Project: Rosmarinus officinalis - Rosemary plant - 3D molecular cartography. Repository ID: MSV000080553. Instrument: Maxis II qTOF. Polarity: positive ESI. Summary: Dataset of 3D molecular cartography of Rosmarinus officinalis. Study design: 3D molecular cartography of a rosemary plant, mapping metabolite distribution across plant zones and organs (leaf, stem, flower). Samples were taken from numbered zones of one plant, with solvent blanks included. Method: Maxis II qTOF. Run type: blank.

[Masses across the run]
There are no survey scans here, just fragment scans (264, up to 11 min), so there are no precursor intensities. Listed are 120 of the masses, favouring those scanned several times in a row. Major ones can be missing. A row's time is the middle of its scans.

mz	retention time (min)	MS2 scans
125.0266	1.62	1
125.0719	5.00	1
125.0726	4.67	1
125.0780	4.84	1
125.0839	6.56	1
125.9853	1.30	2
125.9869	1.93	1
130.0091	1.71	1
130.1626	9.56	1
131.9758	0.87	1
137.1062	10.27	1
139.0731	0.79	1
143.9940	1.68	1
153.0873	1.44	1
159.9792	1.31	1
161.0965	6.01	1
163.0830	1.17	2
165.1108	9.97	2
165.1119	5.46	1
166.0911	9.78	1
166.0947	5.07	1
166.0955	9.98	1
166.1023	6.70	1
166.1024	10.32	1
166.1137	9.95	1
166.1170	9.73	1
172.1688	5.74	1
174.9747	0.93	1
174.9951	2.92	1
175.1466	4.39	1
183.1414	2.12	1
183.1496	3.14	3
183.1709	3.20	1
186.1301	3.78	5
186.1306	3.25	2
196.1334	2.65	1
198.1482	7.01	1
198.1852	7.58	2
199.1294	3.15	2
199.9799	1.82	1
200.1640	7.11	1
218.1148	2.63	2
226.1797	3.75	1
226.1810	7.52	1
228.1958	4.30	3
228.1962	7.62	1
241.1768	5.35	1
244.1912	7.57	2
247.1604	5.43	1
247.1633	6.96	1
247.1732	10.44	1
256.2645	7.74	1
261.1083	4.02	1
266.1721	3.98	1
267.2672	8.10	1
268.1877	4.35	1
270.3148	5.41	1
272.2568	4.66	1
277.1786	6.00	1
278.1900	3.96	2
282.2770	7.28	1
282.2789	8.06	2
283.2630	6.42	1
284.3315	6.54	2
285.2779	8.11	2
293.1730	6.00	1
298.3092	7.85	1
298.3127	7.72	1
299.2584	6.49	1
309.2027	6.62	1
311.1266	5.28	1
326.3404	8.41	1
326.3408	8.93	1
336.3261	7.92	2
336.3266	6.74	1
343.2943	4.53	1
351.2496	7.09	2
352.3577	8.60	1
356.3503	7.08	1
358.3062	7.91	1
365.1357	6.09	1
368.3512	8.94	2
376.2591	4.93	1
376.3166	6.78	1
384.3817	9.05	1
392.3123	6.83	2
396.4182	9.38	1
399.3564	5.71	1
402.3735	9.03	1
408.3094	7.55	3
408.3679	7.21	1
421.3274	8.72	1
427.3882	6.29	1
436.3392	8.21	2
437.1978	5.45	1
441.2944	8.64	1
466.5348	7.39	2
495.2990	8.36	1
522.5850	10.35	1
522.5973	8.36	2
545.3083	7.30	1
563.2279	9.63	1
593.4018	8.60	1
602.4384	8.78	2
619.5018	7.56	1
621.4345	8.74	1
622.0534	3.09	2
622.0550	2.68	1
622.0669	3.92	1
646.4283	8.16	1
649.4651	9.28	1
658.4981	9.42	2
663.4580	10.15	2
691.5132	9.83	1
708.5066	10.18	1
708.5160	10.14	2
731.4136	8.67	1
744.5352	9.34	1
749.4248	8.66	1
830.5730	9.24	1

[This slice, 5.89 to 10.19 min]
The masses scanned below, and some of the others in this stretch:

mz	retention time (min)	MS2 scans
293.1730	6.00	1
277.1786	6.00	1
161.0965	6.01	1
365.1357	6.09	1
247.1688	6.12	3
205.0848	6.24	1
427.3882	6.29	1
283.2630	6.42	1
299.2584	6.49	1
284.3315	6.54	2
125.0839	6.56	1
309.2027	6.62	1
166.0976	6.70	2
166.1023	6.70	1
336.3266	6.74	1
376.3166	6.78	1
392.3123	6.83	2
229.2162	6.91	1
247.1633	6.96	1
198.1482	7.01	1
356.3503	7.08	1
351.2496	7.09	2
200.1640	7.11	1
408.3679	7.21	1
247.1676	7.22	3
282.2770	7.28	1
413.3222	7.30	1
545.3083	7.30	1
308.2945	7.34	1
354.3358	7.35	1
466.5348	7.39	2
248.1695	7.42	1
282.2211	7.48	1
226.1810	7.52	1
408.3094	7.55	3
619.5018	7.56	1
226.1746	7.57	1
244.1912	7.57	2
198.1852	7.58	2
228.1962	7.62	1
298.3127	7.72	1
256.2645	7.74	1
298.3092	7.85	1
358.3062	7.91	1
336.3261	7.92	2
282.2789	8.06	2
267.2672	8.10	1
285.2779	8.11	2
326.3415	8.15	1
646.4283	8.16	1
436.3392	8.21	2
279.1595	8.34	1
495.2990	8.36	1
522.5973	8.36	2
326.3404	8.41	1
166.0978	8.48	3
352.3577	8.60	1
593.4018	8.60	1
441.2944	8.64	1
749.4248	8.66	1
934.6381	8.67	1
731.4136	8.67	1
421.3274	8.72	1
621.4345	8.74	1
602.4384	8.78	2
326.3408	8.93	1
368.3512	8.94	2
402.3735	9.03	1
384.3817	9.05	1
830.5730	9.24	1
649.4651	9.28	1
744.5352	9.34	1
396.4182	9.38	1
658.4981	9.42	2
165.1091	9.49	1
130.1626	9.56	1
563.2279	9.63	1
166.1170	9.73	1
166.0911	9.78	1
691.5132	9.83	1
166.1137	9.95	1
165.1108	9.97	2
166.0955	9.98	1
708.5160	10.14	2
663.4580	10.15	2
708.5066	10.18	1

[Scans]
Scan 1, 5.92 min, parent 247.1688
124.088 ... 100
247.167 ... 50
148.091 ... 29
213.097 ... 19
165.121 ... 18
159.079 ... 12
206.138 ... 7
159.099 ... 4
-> Tentative composition C16H23O2+. (p = 0.54).
Peak assignments:
- m/z 247.167 C16H23O2+ (precursor)
- m/z 159.079 C11H11O+

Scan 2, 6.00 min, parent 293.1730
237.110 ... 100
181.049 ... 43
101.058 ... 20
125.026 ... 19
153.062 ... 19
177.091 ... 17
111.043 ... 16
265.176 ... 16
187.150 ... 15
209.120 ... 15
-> Tentative composition C17H25O4+. The call may need more than this one scan. (p = 0.61).
Peak assignments:
- m/z 237.110 C13H17O4+
- m/z 181.049 C9H9O4+
- m/z 177.091 C11H13O2+
- m/z 111.043 C6H7O2+

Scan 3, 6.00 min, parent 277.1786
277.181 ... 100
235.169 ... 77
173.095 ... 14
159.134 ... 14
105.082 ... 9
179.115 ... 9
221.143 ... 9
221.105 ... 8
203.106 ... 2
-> Tentative composition C17H25O3+. (p = 0.51).
Peak assignments:
- m/z 277.181 C17H25O3+ (precursor)
- m/z 235.169 C15H23O2+
- m/z 173.095 C12H13O+

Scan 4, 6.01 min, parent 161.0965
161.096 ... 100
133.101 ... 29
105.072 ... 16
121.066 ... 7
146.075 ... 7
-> Tentative composition C11H13O+. The call may need more than this one scan.

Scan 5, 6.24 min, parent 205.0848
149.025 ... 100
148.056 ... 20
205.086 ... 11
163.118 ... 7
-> Tentative composition C12H13O3+. This scan alone may not settle the call. Much of the strong signal is not assigned to this ion.

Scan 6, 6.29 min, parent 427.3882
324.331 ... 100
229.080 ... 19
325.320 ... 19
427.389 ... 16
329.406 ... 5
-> Ion formula C25H51N2O3+; adduct and structure open. This scan alone may not settle the call. Much of the strong signal is not assigned to this ion.

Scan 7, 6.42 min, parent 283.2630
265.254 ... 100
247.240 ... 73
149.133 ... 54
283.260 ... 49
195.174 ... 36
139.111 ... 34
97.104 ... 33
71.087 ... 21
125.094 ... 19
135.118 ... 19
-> Ion formula C18H35O2+; adduct and structure open. This scan alone may not settle the call.

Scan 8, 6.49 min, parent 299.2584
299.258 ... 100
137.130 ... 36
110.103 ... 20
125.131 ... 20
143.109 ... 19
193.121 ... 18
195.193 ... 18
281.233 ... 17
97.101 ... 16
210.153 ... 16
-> Ion C18H35O3+, likely [M+H]+ of C18H34O3; structure open. Much of the strong signal is not assigned to this ion.

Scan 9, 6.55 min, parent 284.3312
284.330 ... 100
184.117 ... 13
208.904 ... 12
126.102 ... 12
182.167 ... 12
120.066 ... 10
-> Tentative composition C19H42N+.

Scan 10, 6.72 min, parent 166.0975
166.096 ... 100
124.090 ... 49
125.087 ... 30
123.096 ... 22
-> Tentative composition C8H12N3O+. This scan alone may not settle the call. Much of the strong signal is not assigned to this ion.

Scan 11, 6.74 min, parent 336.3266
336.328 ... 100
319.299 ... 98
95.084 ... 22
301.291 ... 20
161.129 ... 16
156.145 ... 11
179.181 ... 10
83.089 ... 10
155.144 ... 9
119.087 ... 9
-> Tentative composition C22H42NO+. (p = 0.84).
Peak assignments:
- m/z 336.328 C22H42NO+ (precursor)
- m/z 319.299 C22H39O+
- m/z 155.144 C10H19O+

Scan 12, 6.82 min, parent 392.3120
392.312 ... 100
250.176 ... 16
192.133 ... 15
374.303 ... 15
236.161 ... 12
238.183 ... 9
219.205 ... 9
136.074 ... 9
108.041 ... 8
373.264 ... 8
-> Neutral losses: H2O to 374.303. Tentative formulas, best first: C19H42N3O5+, score 0.83. Top candidate: [M+H]+ of C19H41N3O5. Assuming C19H42N3O5+: fragment formulas: 374.303 C19H40N3O4+, 250.176 C10H24N3O4+, 236.161 C9H22N3O4+, 219.205 C11H27N2O2+, 192.133 C7H18N3O3+.

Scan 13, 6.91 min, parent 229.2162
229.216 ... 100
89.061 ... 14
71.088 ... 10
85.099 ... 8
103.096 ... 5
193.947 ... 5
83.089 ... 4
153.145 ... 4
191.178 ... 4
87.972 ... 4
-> Ion C14H29O2+, likely [M+H]+ of C14H28O2; structure open.

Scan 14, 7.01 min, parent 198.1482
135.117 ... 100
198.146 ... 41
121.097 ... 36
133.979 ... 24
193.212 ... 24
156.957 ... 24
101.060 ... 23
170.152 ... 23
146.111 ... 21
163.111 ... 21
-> Ion formula C11H20NO2+; adduct and structure open.

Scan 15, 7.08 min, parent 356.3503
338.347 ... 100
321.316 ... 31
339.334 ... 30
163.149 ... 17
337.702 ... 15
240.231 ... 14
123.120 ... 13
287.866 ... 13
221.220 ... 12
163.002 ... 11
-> Tentative composition C22H46NO2+. This scan alone may not settle the call. Much of the strong signal is not assigned to this ion.

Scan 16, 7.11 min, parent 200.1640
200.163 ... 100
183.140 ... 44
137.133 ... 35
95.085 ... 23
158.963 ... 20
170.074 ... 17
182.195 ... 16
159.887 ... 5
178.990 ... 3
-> Ion formula C11H22NO2+; adduct and structure open.

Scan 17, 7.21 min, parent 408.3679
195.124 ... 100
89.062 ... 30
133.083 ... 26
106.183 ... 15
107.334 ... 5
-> Tentative composition C22H50NO5+. This scan alone may not settle the call. (p = 0.73).
Structure candidates for C22H46O5 [M+NH4]+, most likely first:
- 0.25 2-[2-[2-(2-tetradecoxyethoxy)ethoxy]ethoxy]ethanol, CCCCCCCCCCCCCCOCCOCCOCCOCCO
- 0.75 none of these
Peak assignments:
- m/z 195.124 C8H19O5+

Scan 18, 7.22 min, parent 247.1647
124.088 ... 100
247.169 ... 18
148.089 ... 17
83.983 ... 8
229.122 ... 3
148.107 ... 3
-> Tentative composition C12H19N6+. This scan alone may not settle the call.

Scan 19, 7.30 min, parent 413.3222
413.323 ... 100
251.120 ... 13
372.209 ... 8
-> Tentative composition C22H46NaO5+. Another ion of the same compound would help confirm this.

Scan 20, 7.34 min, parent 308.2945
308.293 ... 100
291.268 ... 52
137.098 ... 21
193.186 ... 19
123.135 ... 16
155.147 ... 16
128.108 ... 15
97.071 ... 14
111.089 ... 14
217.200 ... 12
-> Likely the lipid FA 20:2 amide (C20H37NO, [M+H]+).

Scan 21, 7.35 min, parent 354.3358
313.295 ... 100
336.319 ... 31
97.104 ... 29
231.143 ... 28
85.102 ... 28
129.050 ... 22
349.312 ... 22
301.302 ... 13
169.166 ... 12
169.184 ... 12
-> Tentative composition C22H44NO2+.

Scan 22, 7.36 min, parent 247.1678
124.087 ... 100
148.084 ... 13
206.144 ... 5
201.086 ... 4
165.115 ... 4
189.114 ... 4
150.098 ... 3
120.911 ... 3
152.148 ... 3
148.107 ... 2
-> Tentative composition C12H19N6+. This scan alone may not settle the call. (p = 0.52).
Peak assignments:
- m/z 124.087 C6H10N3+

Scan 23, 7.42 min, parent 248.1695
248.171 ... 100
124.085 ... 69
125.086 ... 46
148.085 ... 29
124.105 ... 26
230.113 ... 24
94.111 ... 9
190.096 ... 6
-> Tentative composition C12H19N6+. What was isolated is the M+1 isotope of that ion.

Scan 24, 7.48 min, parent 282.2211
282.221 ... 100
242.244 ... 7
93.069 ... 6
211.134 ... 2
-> Tentative composition C20H28N+. (p = 0.70).
Peak assignments:
- m/z 282.221 C20H28N+ (precursor)
- m/z 211.134 C15H17N+•
- m/z 93.069 C7H9+

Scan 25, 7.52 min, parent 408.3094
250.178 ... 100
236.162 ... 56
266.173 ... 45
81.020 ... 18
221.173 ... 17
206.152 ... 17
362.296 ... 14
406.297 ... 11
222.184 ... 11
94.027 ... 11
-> Tentative formulas, best first: C24H42NO4+, score 0.70. Assuming C24H42NO4+: fragment formulas: 266.173 C15H24NO3+, 250.178 C15H24NO2+, 236.162 C14H22NO2+, 222.184 C14H24NO+, 221.173 C11H25O4+, 206.152 C13H20NO+.

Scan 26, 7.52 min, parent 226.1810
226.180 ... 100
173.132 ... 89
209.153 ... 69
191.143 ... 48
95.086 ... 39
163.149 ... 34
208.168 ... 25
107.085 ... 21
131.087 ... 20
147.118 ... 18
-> Ion formula C13H24NO2+; adduct and structure open. (p = 0.92).
Peak assignments:
- m/z 226.180 C13H24NO2+ (precursor)
- m/z 209.153 C13H21O2+
- m/z 208.168 C13H22NO+
- m/z 191.143 C13H19O+
- m/z 173.132 C13H17+
- m/z 163.149 C12H19+
- m/z 107.085 C8H11+
- m/z 95.086 C7H11+

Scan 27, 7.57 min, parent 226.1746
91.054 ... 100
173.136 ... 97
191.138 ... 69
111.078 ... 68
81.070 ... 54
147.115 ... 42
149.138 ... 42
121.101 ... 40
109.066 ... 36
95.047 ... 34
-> Neutral losses: H2O + NH3 to 191.138.

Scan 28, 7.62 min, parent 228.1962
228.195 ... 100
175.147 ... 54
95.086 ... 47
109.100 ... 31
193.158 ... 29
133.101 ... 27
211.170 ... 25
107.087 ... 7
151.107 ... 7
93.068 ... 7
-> Ion formula C13H26NO2+; adduct and structure open. (p = 1.00). Class: Fatty Acyls.
Peak assignments:
- m/z 228.195 C13H26NO2+ (precursor)
- m/z 211.170 C13H23O2+
- m/z 193.158 C13H21O+
- m/z 175.147 C13H19+
- m/z 133.101 C10H13+
- m/z 109.100 C8H13+
- m/z 95.086 C7H11+

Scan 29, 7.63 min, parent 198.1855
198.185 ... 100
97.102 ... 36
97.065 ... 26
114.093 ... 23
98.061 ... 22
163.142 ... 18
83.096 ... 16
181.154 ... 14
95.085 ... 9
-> Ion C12H24NO+, likely [M+H]+ of C12H23NO; structure open. (p = 0.96).
Structure candidates for C12H23NO [M+H]+, most likely first:
- 0.35 Azacyclotridecan-2-one, O=C1CCCCCCCCCCCN1
- 0.65 none of these
Peak assignments:
- m/z 198.185 C12H24NO+ (precursor)
- m/z 98.061 C5H8NO+
- m/z 97.102 C7H13+
- m/z 97.065 C6H9O+
- m/z 95.085 C7H11+

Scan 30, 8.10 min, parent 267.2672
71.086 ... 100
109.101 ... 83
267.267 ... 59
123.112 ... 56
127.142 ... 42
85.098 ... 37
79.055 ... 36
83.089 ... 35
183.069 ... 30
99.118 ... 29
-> Ion C18H35O+, likely [M+H]+ of C18H34O; structure open. Much of the strong signal is not assigned to this ion.

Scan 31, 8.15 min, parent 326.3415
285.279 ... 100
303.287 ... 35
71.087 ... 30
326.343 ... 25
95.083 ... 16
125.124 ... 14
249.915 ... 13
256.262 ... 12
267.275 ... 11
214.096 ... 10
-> Tentative composition C21H44NO+. Much of the strong signal is not assigned to this ion.

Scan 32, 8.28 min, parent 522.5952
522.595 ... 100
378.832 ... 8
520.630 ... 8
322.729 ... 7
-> Tentative composition C36H76N+.

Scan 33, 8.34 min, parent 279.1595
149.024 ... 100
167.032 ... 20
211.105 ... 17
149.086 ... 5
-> Ion C16H23O4+, likely [M+H]+ of C16H22O4; structure open. (p = 0.91). Class: Benzene and substituted derivatives.
Peak assignments:
- m/z 149.024 C8H5O3+

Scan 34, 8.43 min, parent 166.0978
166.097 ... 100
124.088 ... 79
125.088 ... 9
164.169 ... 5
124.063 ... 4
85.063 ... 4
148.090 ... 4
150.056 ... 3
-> Ion C8H12N3O+, likely [M+H]+ of C8H11N3O; structure open. (p = 0.97). Class: Organonitrogen compounds.
Structure candidates for C8H11N3O [M+H]+, most likely first:
- 0.05 N-(4,6-dimethylpyrimidin-2-yl)acetamide, CC(=O)Nc1nc(C)cc(C)n1
- 0.05 N-(2,5-dimethylpyrimidin-4-yl)acetamide, CC(=O)Nc1nc(C)ncc1C (in silico)
- 0.90 none of these
Peak assignments:
- m/z 166.097 C8H12N3O+ (precursor)
- m/z 124.088 C6H10N3+

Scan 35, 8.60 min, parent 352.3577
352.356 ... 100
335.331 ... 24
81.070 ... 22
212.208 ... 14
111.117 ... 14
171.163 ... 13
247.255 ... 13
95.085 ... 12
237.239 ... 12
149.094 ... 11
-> Tentative composition C23H46NO+.

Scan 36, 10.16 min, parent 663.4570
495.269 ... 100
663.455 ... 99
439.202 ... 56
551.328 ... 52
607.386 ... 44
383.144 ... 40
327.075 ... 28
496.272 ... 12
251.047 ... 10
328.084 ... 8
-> C42H63O4P, [M+H]+: Tris(2,4-di-tert-butylphenyl)phosphate or an isomer (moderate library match). c1(C(C)(C)C)ccc(OP(=O)(Oc2ccc(C(C)(C)C)cc2C(C)(C)C)Oc2ccc(C(C)(C)C)cc2C(C)(C)C)c(C(C)(C)C)c1. Belongs to Organic phosphoric acids and derivatives.
Peak assignments:
- m/z 663.455 C42H64O4P+ (precursor)
- m/z 551.328 C34H48O4P+
- m/z 495.269 C30H40O4P+
- m/z 439.202 C26H32O4P+

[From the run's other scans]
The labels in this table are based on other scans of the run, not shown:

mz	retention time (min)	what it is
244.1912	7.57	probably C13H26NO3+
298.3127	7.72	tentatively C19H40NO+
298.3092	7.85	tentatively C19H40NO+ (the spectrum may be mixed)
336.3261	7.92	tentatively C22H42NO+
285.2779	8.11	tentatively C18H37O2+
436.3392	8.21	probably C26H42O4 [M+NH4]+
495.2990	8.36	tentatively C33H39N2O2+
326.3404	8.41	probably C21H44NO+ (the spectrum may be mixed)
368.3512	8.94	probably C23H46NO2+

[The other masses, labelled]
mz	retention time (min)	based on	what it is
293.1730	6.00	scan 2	tentatively C17H25O4+
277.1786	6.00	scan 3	tentatively C17H25O3+
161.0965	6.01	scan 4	tentatively C11H13O+
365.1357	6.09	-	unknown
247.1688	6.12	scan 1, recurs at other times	tentatively C16H23O2+ (perhaps background, or a peak's tail)
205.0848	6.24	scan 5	tentatively C12H13O3+ (the spectrum may be mixed)
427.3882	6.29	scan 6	probably C25H51N2O3+ (the spectrum may be mixed)
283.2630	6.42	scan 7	probably C18H35O2+
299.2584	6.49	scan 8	probably C18H34O3 [M+H]+ (the spectrum may be mixed)
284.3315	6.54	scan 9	tentatively C19H42N+
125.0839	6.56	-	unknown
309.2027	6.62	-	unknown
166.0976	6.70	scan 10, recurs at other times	tentatively C8H12N3O+ (the spectrum may be mixed) (perhaps background, or a peak's tail)
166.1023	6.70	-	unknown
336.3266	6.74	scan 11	tentatively C22H42NO+
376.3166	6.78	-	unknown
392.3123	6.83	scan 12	unknown
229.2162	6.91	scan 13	probably C14H28O2 [M+H]+
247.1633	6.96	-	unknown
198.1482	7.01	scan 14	probably C11H20NO2+
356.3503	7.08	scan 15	tentatively C22H46NO2+ (the spectrum may be mixed)
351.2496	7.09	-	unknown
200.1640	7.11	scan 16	probably C11H22NO2+
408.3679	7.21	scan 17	tentatively C22H50NO5+
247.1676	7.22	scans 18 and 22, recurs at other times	tentatively C12H19N6+ (perhaps background, or a peak's tail)
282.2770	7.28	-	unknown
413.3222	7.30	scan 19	tentatively C22H46NaO5+
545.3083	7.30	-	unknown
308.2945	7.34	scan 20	likely FA 20:2 amide, C20H37NO [M+H]+
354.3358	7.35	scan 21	tentatively C22H44NO2+
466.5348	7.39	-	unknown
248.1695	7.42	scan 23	perhaps an isotope peak of C12H19N6+
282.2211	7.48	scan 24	tentatively C20H28N+
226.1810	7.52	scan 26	C13H24NO2+
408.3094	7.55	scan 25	unknown
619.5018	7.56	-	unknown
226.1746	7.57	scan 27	unknown
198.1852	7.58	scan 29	probably C12H23NO [M+H]+
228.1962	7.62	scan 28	C13H26NO2+
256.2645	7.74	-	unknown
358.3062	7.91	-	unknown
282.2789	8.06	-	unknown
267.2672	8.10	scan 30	probably C18H34O [M+H]+ (the spectrum may be mixed)
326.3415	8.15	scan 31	tentatively C21H44NO+ (the spectrum may be mixed)
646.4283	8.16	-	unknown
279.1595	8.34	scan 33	probably C16H22O4 [M+H]+
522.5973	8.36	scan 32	tentatively C36H76N+
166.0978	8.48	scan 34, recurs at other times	probably C8H11N3O [M+H]+ (perhaps background, or a peak's tail)
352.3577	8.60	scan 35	tentatively C23H46NO+
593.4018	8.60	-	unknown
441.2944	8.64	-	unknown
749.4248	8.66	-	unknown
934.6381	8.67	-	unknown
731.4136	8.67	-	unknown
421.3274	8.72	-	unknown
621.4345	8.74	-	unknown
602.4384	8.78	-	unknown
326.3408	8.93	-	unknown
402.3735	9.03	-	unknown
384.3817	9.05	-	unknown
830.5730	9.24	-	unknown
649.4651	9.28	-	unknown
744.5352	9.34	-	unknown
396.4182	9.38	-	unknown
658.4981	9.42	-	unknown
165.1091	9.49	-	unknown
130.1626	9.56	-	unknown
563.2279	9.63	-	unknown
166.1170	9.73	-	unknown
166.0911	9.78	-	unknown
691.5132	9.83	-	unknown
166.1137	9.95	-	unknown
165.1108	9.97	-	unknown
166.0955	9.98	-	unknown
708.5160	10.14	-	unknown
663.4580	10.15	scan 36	tentatively Tris(2,4-di-tert-butylphenyl)phosphate or an isomer, C42H63O4P [M+H]+, usually a lab contaminant
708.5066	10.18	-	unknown